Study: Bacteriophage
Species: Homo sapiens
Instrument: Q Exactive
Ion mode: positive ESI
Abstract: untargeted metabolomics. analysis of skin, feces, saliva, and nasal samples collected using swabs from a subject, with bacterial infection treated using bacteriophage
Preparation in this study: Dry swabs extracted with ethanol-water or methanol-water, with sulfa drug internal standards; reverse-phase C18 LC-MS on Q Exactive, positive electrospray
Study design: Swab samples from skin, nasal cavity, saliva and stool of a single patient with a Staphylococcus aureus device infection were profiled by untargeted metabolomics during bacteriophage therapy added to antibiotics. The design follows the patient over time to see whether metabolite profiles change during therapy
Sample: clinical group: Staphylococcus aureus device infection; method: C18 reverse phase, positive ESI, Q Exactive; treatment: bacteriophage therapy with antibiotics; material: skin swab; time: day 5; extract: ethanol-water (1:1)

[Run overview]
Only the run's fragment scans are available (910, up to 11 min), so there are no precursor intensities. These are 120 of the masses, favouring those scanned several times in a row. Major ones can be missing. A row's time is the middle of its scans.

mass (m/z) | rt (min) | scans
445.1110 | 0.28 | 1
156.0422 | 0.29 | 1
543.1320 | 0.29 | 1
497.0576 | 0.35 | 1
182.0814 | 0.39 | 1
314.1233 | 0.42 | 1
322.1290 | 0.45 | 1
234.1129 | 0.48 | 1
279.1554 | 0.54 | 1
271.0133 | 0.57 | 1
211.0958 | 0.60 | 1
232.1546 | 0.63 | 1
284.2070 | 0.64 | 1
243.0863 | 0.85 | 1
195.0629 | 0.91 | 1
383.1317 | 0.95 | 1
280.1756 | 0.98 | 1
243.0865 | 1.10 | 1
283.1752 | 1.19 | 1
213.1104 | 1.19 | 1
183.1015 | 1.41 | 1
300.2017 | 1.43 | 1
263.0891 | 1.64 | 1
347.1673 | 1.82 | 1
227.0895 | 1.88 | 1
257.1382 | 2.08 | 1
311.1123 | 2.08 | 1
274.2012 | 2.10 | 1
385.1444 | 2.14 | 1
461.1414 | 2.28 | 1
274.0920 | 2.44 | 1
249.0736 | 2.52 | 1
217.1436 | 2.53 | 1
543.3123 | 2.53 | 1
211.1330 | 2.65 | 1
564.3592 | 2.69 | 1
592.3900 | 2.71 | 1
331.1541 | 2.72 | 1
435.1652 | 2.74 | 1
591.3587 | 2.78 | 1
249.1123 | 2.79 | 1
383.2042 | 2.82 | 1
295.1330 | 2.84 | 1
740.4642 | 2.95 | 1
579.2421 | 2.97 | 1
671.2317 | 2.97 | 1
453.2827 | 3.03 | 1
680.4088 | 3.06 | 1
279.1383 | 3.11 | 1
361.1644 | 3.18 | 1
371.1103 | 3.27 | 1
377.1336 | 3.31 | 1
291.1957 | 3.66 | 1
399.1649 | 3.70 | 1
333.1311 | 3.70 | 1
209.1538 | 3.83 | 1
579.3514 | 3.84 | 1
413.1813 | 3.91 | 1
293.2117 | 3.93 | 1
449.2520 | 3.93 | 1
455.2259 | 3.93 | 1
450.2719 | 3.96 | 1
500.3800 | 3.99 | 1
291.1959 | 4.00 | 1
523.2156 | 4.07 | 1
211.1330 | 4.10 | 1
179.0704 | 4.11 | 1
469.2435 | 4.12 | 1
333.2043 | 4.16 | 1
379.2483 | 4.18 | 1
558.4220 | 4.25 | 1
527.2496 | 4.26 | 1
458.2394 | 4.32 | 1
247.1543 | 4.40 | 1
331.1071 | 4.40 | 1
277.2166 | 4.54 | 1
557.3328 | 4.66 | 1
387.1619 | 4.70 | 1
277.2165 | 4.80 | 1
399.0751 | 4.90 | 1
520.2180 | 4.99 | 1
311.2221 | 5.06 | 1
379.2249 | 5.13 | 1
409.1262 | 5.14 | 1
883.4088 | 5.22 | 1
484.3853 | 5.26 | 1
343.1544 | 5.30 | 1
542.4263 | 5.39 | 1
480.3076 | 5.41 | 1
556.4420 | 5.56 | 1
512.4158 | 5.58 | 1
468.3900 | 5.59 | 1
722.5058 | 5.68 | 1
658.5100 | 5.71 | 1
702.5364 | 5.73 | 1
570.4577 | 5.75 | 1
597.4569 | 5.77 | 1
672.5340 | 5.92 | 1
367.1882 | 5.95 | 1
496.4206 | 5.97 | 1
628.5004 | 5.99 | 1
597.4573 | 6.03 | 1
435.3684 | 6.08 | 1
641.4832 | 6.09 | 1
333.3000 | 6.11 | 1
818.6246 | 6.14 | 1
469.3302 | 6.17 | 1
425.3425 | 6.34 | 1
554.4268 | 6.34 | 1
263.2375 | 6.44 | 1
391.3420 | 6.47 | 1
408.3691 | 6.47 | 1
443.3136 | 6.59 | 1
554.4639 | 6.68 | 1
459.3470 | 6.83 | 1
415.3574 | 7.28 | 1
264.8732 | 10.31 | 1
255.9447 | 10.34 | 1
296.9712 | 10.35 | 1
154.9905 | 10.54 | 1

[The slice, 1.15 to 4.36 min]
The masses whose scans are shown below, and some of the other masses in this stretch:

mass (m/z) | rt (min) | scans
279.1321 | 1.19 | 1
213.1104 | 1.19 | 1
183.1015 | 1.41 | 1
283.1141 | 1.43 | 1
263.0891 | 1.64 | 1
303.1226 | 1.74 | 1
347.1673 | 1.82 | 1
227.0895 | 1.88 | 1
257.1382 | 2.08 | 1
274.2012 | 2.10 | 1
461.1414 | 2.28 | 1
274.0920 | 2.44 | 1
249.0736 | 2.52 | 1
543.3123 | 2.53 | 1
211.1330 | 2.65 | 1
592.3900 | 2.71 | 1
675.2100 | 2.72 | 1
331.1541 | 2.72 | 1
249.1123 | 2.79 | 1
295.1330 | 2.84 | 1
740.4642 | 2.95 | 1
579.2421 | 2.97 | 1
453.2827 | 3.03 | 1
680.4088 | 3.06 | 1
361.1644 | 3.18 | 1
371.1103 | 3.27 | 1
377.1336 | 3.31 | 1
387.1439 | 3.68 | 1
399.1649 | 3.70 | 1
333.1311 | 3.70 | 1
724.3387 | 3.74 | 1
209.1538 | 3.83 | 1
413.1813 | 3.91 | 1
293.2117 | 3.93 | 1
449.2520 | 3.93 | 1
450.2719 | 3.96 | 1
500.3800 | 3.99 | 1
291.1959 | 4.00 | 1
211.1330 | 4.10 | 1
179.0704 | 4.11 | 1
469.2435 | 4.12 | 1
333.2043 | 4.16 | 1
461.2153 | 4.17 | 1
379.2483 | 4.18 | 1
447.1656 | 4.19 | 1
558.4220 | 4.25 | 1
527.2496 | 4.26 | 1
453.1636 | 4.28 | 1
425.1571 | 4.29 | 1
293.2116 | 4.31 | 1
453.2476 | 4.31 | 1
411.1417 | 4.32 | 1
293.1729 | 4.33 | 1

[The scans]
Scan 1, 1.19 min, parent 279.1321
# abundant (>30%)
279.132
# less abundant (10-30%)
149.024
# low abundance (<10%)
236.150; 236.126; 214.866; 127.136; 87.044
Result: Likely formula C12H20N2O4 ([M+Na]+, ion C12H20N2NaO4+). Estimated probability 0.88. Likely class: Carboxylic acids and derivatives. A better scan would help confirm this.
Peaks:
  279.132: C12H20N2NaO4+ precursor
  236.126: C11H19NNaO3+ loss of HNCO
  149.024: C8H5O3+
  87.044: C4H7O2+
Candidates for C12H20N2O4 [M+Na]+, with the chance of each:
  5-amino-2-(hept-2-enoylamino)-5-oxopentanoic acid, CCCCC=CC(=O)NC(CCC(N)=O)C(=O)O (in silico): 0.07
  N(2)-[(2E)-3-methylhex-2-enoyl]-glutamine, CCCC(C)=CC(=O)NC(CCC(N)=O)C(=O)O: 0.05
  none of these: 0.88

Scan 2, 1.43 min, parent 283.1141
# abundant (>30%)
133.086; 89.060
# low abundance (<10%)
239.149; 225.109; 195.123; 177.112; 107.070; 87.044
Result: Tentative composition C12H20NaO6+. Estimated probability 0.52.
Peaks:
  177.112: C8H17O4+
  133.086: C6H13O3+
  89.060: C4H9O2+

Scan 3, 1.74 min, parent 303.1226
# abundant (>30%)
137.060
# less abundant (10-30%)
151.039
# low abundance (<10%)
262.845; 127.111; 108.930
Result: Likely formula C17H18O5 ([M+H]+, ion C17H19O5+). Estimated probability 0.73.
Peaks:
  151.039: C8H7O3+
  137.060: C8H9O2+
Candidates for C17H18O5 [M+H]+, with the chance of each:
  1,3-bis(2-hydroxy-4-methoxyphenyl)propan-1-one, COc1ccc(CCC(=O)c2ccc(OC)cc2O)c(O)c1: 0.14
  COc1ccc(CCC(=O)c2c(O)cc(C)cc2O)cc1O: 0.04
  1,3-bis(2-hydroxy-4-methoxyphenyl)propan-2-one, COc1ccc(CC(=O)Cc2ccc(OC)cc2O)c(O)c1: 0.03
  none of these: 0.79

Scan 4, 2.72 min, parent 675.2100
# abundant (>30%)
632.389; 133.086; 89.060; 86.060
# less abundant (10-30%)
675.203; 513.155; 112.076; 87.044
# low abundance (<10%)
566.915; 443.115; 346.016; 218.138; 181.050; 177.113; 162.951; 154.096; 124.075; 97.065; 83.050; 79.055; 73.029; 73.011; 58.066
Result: Small ions: 133.086 C6H13O3+, 112.076 C6H10NO+, 89.060 C4H9O2+, 87.044 C4H7O2+, 86.060 C4H8NO+, 83.050 C5H7O+, 79.055 C6H7+, 73.029 C3H5O2+, 58.066 C3H8N+. Often a marker: 133.086 (polyethylene glycol unit), 89.060 (polyethylene glycol unit); isomers are possible.

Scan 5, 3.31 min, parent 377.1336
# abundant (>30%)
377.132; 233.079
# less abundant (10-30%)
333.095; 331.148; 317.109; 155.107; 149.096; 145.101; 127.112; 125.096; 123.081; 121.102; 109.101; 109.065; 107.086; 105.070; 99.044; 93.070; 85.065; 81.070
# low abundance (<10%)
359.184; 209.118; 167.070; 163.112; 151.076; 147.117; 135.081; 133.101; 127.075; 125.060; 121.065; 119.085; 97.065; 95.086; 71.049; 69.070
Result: Small ions: 163.112 C11H15O+, 155.107 C9H15O2+, 151.076 C9H11O2+, 149.096 C10H13O+, 147.117 C11H15+, 145.101 C11H13+, 135.081 C9H11O+, 133.101 C10H13+, 127.112 C8H15O+, 127.075 C7H11O2+, 125.096 C8H13O+, 125.060 C7H9O2+, 123.081 C8H11O+, 121.102 C9H13+, 121.065 C8H9O+, 119.085 C9H11+, 109.101 C8H13+, 109.065 C7H9O+, 107.086 C8H11+, 105.070 C8H9+, 99.044 C5H7O2+, 97.065 C6H9O+, 95.086 C7H11+, 93.070 C7H9+, 85.065 C5H9O+, 81.070 C6H9+, 71.049 C4H7O+, 69.070 C5H9+.

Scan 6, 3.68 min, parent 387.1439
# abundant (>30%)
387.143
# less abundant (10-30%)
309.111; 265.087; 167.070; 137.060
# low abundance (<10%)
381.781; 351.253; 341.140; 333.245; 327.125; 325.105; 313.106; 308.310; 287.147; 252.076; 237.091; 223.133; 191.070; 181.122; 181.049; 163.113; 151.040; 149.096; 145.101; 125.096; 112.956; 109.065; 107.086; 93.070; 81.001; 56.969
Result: Tentative composition C21H23O7+. Estimated probability 0.82.
Peaks:
  387.143: C21H23O7+ precursor
  341.140: C20H21O5+ loss of CH2O2
  265.087: C17H13O3+
  237.091: C16H13O2+
  223.133: C13H19O3+
  191.070: C11H11O3+
  181.122: C11H17O2+
  181.049: C9H9O4+
  167.070: C9H11O3+
  163.113: C11H15O+
  151.040: C8H7O3+
  149.096: C10H13O+
  145.101: C11H13+
  137.060: C8H9O2+
  125.096: C8H13O+
  109.065: C7H9O+
  107.086: C8H11+
  93.070: C7H9+

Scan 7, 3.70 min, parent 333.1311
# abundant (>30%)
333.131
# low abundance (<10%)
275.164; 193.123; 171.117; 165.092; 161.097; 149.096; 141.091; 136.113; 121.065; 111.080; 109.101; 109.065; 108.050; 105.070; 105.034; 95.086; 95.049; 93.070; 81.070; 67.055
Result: Tentative composition C16H22NaO6+. This ion alone may not settle the call. Estimated probability 0.78.
Peaks:
  333.131: C16H22NaO6+ precursor
  193.123: C12H17O2+
  171.117: C13H15+
  165.092: C10H13O2+
  161.097: C11H13O+
  149.096: C10H13O+
  141.091: C8H13O2+
  121.065: C8H9O+
  111.080: C7H11O+
  109.101: C8H13+
  109.065: C7H9O+
  105.070: C8H9+
  105.034: C7H5O+
  95.086: C7H11+
  95.049: C6H7O+
  93.070: C7H9+
  81.070: C6H9+
  67.055: C5H7+

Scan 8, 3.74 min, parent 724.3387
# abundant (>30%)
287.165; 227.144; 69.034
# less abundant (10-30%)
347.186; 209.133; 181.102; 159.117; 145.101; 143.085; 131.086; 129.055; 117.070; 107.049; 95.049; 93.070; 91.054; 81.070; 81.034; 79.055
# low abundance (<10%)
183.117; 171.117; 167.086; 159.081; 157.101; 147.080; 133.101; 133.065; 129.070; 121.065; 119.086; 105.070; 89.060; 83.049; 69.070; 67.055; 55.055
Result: Tentative composition C32H54NO17+. Estimated probability 0.56.
Peaks:
  347.186: C20H27O5+
  287.165: C18H23O3+
  227.144: C16H19O+
  209.133: C16H17+
  183.117: C14H15+
  181.102: C14H13+
  171.117: C13H15+
  167.086: C13H11+
  159.117: C12H15+
  159.081: C11H11O+
  157.101: C12H13+
  147.080: C10H11O+
  145.101: C11H13+
  143.085: C11H11+
  133.101: C10H13+
  133.065: C9H9O+
  131.086: C10H11+
  129.070: C10H9+
  129.055: C6H9O3+
  121.065: C8H9O+
  119.086: C9H11+
  117.070: C9H9+
  107.049: C7H7O+
  105.070: C8H9+
  95.049: C6H7O+
  93.070: C7H9+
  91.054: C7H7+
  89.060: C4H9O2+
  83.049: C5H7O+
  81.070: C6H9+
  81.034: C5H5O+
  79.055: C6H7+
  69.070: C5H9+
  69.034: C4H5O+
  67.055: C5H7+
  55.055: C4H7+

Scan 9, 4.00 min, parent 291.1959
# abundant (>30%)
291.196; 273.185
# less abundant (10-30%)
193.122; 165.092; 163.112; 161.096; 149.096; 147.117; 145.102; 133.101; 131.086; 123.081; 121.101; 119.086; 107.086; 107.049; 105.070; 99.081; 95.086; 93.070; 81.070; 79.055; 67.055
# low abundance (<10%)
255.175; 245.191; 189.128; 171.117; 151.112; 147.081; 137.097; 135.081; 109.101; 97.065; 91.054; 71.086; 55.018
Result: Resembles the [M+H-2H2O]+ spectrum of FA 18:2;O3 (m/z 293.2111); the precursor differs by -H2. That gives C18H27O3+. Treat the relationship as a lead only.
Peaks:
  291.196: C18H27O3+ precursor
  273.185: C18H25O2+ loss of H2O
  255.175: C18H23O+ loss of 2 H2O
  245.191: C17H25O+ loss of CH2O2
  171.117: C13H15+
  163.112: C11H15O+
  161.096: C11H13O+
  151.112: C10H15O+
  149.096: C10H13O+
  147.117: C11H15+
  147.081: C10H11O+
  145.102: C11H13+
  137.097: C9H13O+
  135.081: C9H11O+
  133.101: C10H13+
  131.086: C10H11+
  123.081: C8H11O+
  121.101: C9H13+
  119.086: C9H11+
  109.101: C8H13+
  107.086: C8H11+
  107.049: C7H7O+
  105.070: C8H9+
  97.065: C6H9O+
  95.086: C7H11+
  93.070: C7H9+
  91.054: C7H7+
  81.070: C6H9+
  79.055: C6H7+
  67.055: C5H7+
  55.018: C3H3O+

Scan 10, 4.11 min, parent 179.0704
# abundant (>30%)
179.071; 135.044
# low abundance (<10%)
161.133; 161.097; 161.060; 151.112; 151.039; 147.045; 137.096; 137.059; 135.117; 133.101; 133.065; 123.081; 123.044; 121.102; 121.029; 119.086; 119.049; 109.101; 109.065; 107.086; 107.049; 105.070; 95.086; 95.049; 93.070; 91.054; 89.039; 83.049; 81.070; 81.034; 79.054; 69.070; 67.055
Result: The ion is C10H11O3+. Estimated probability 0.99.
Peaks:
  179.071: C10H11O3+ precursor
  135.044: C8H7O2+ loss of C2H4O
  121.029: C7H5O2+ loss of C3H6O
  105.070: C8H9+ loss of C2H2O3
  95.086: C7H11+ loss of C3O3
  81.070: C6H9+ loss of C4H2O3

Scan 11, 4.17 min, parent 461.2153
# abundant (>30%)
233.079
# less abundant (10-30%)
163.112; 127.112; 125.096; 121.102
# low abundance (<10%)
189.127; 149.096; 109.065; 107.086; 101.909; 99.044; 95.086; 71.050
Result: The ion is C23H34NaO8+. Estimated probability 0.93.
Peaks:
  233.079: C11H14NaO4+
  189.127: C13H17O+
  163.112: C11H15O+
  149.096: C10H13O+
  127.112: C8H15O+
  125.096: C8H13O+
  121.102: C9H13+
  109.065: C7H9O+
  107.086: C8H11+
  99.044: C5H7O2+
  95.086: C7H11+
  71.050: C4H7O+

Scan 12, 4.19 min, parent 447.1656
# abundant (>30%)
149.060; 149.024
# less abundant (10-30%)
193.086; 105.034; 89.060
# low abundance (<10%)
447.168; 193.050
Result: Tentative composition C23H27O9+. Estimated probability 0.90.
Peaks:
  447.168: C23H27O9+ precursor
  193.086: C11H13O3+
  149.060: C9H9O2+
  149.024: C8H5O3+
  105.034: C7H5O+
  89.060: C4H9O2+

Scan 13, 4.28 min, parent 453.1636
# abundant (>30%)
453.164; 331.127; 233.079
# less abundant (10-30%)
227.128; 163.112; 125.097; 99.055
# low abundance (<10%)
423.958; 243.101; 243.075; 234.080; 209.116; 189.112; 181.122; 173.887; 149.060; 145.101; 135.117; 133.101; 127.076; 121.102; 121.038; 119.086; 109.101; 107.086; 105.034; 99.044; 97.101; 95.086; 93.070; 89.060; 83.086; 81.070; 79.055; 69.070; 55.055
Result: Tentative composition C22H26N2NaO7+. Estimated probability 0.54.
Peaks:
  453.164: C22H26N2NaO7+ precursor
  331.127: C15H20N2NaO5+
  233.079: C11H14NaO4+
  227.128: C12H19O4+
  189.112: C9H17O4+
  163.112: C11H15O+
  135.117: C10H15+
  125.097: C8H13O+
  121.102: C9H13+
  107.086: C8H11+
  99.055: C4H7N2O+
  97.101: C7H13+
  95.086: C7H11+
  83.086: C6H11+

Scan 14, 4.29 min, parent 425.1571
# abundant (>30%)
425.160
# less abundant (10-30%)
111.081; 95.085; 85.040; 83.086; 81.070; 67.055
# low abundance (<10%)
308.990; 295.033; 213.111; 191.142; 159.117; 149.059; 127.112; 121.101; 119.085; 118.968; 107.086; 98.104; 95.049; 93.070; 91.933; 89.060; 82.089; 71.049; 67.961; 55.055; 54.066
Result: The ion is C22H26NaO7+. Estimated probability 0.90.
Peaks:
  425.160: C22H26NaO7+ precursor
  159.117: C12H15+
  149.059: C9H9O2+
  127.112: C8H15O+
  121.101: C9H13+
  119.085: C9H11+
  111.081: C7H11O+
  107.086: C8H11+
  95.085: C7H11+
  95.049: C6H7O+
  93.070: C7H9+
  89.060: C4H9O2+
  83.086: C6H11+
  81.070: C6H9+
  71.049: C4H7O+
  67.055: C5H7+
  55.055: C4H7+

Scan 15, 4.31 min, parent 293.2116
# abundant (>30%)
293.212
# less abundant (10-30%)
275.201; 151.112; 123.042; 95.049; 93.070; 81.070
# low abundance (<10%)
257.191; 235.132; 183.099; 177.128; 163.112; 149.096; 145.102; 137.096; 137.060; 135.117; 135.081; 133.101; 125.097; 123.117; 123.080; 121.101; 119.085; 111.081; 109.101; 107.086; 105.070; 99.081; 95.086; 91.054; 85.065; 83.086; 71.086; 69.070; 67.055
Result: The ion is C18H29O3+. Estimated probability 1.00.
Peaks:
  293.212: C18H29O3+ precursor
  275.201: C18H27O2+ loss of H2O
  257.191: C18H25O+ loss of 2 H2O
  235.132: C14H19O3+ loss of C4H10
  177.128: C12H17O+
  163.112: C11H15O+
  151.112: C10H15O+
  149.096: C10H13O+
  145.102: C11H13+
  137.096: C9H13O+
  137.060: C8H9O2+
  135.117: C10H15+
  135.081: C9H11O+
  133.101: C10H13+
  125.097: C8H13O+
  123.117: C9H15+
  123.080: C8H11O+
  121.101: C9H13+
  119.085: C9H11+
  111.081: C7H11O+
  109.101: C8H13+
  107.086: C8H11+
  105.070: C8H9+
  99.081: C6H11O+
  95.086: C7H11+
  95.049: C6H7O+
  93.070: C7H9+
  91.054: C7H7+
  85.065: C5H9O+
  83.086: C6H11+
  81.070: C6H9+
  71.086: C5H11+
  69.070: C5H9+
  67.055: C5H7+

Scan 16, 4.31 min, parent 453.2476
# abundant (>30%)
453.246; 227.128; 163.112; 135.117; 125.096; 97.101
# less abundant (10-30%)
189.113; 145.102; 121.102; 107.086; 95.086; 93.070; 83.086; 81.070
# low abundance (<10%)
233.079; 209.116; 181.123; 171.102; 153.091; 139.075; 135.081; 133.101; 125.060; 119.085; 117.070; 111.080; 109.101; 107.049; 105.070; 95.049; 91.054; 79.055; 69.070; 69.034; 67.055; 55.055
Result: The ion at 227.128 would be the monomer if this is a proton-bound dimer. Small ions: 163.112 C11H15O+, 145.102 C11H13+, 135.117 C10H15+, 135.081 C9H11O+, 125.096 C8H13O+, 121.102 C9H13+, 119.085 C9H11+, 109.101 C8H13+, 107.086 C8H11+, 97.101 C7H13+, 95.086 C7H11+, 93.070 C7H9+, 83.086 C6H11+, 81.070 C6H9+, 79.055 C6H7+, 67.055 C5H7+, 55.055 C4H7+. Candidate ion formulas, none certain: C24H37O8+ 0.46.

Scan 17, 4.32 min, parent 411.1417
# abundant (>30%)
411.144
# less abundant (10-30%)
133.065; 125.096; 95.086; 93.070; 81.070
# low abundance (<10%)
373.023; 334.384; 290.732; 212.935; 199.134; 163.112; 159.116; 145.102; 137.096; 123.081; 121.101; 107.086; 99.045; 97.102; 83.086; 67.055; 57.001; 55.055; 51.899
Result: Tentative composition C21H24NaO7+. Estimated probability 0.70.
Peaks:
  411.144: C21H24NaO7+ precursor
  199.134: C11H19O3+
  163.112: C11H15O+
  145.102: C11H13+
  137.096: C9H13O+
  133.065: C9H9O+
  125.096: C8H13O+
  123.081: C8H11O+
  121.101: C9H13+
  107.086: C8H11+
  99.045: C5H7O2+
  97.102: C7H13+
  95.086: C7H11+
  93.070: C7H9+
  83.086: C6H11+
  81.070: C6H9+
  67.055: C5H7+
  55.055: C4H7+

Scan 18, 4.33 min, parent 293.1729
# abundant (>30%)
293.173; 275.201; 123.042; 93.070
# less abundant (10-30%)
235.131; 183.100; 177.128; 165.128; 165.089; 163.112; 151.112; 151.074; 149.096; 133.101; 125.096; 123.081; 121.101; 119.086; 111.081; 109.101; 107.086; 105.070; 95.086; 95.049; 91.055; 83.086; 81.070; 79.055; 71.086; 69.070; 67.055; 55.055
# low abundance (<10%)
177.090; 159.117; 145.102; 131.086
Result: Likely formula C15H26O4 ([M+Na]+, ion C15H26NaO4+). A better scan would help confirm this. Estimated probability 0.70.
Peaks:
  293.173: C15H26NaO4+ precursor
  235.131: C12H20NaO3+ loss of C3H6O
  183.100: C8H16NaO3+
  177.128: C12H17O+
  177.090: C9H14NaO2+
  165.128: C11H17O+
  165.089: C8H14NaO2+
  163.112: C11H15O+
  159.117: C12H15+
  151.112: C10H15O+
  151.074: C7H12NaO2+
  149.096: C10H13O+
  145.102: C11H13+
  133.101: C10H13+
  131.086: C10H11+
  125.096: C8H13O+
  123.081: C8H11O+
  123.042: C5H8NaO2+
  121.101: C9H13+
  119.086: C9H11+
  111.081: C7H11O+
  109.101: C8H13+
  107.086: C8H11+
  105.070: C8H9+
  95.086: C7H11+
  95.049: C6H7O+
  93.070: C7H9+
  91.055: C7H7+
  83.086: C6H11+
  81.070: C6H9+
  79.055: C6H7+
  71.086: C5H11+
  69.070: C5H9+
  67.055: C5H7+
  55.055: C4H7+

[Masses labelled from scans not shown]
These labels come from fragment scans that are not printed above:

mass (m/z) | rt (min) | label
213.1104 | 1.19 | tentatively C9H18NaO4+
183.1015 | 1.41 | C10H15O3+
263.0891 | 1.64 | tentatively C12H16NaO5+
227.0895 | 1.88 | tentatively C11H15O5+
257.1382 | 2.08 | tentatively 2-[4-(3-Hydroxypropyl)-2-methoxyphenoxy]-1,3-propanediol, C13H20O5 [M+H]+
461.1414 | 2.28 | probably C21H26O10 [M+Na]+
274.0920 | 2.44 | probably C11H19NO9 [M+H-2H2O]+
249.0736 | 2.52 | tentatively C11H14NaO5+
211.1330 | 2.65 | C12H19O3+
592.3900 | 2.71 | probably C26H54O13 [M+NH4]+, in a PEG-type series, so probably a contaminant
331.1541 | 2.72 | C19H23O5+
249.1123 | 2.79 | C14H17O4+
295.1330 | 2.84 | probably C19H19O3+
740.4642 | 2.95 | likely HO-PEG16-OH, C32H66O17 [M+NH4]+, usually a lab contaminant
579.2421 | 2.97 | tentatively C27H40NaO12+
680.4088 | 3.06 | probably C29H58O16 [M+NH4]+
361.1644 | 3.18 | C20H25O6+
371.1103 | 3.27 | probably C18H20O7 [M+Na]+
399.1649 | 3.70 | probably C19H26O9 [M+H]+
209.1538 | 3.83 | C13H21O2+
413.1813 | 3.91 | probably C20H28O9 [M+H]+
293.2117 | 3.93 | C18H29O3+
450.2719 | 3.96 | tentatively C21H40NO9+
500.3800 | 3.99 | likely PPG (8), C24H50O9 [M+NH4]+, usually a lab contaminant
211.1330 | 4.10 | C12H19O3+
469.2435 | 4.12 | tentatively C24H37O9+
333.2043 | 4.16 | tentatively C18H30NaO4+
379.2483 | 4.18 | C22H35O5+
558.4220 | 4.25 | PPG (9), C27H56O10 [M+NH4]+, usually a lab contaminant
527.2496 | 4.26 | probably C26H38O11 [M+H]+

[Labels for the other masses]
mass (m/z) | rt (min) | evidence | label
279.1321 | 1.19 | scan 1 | probably C12H20N2O4 [M+Na]+
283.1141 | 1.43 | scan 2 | tentatively C12H20NaO6+
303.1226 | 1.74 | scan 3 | probably C17H18O5 [M+H]+
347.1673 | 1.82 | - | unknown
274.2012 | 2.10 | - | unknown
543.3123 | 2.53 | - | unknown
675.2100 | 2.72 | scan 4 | unknown
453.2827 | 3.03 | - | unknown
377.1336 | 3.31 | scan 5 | unknown
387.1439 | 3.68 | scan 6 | tentatively C21H23O7+
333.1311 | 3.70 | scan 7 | tentatively C16H22NaO6+
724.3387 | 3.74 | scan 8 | tentatively C32H54NO17+
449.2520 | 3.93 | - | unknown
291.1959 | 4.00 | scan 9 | C18H27O3+
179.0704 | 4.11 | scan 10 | C10H11O3+
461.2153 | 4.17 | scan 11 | C23H34NaO8+
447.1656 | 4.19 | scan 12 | tentatively C23H27O9+
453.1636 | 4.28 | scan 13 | tentatively C22H26N2NaO7+
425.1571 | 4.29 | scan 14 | C22H26NaO7+
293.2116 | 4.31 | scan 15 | C18H29O3+
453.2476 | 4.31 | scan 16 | unknown
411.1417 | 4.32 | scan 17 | tentatively C21H24NaO7+
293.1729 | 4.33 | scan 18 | probably C15H26O4 [M+Na]+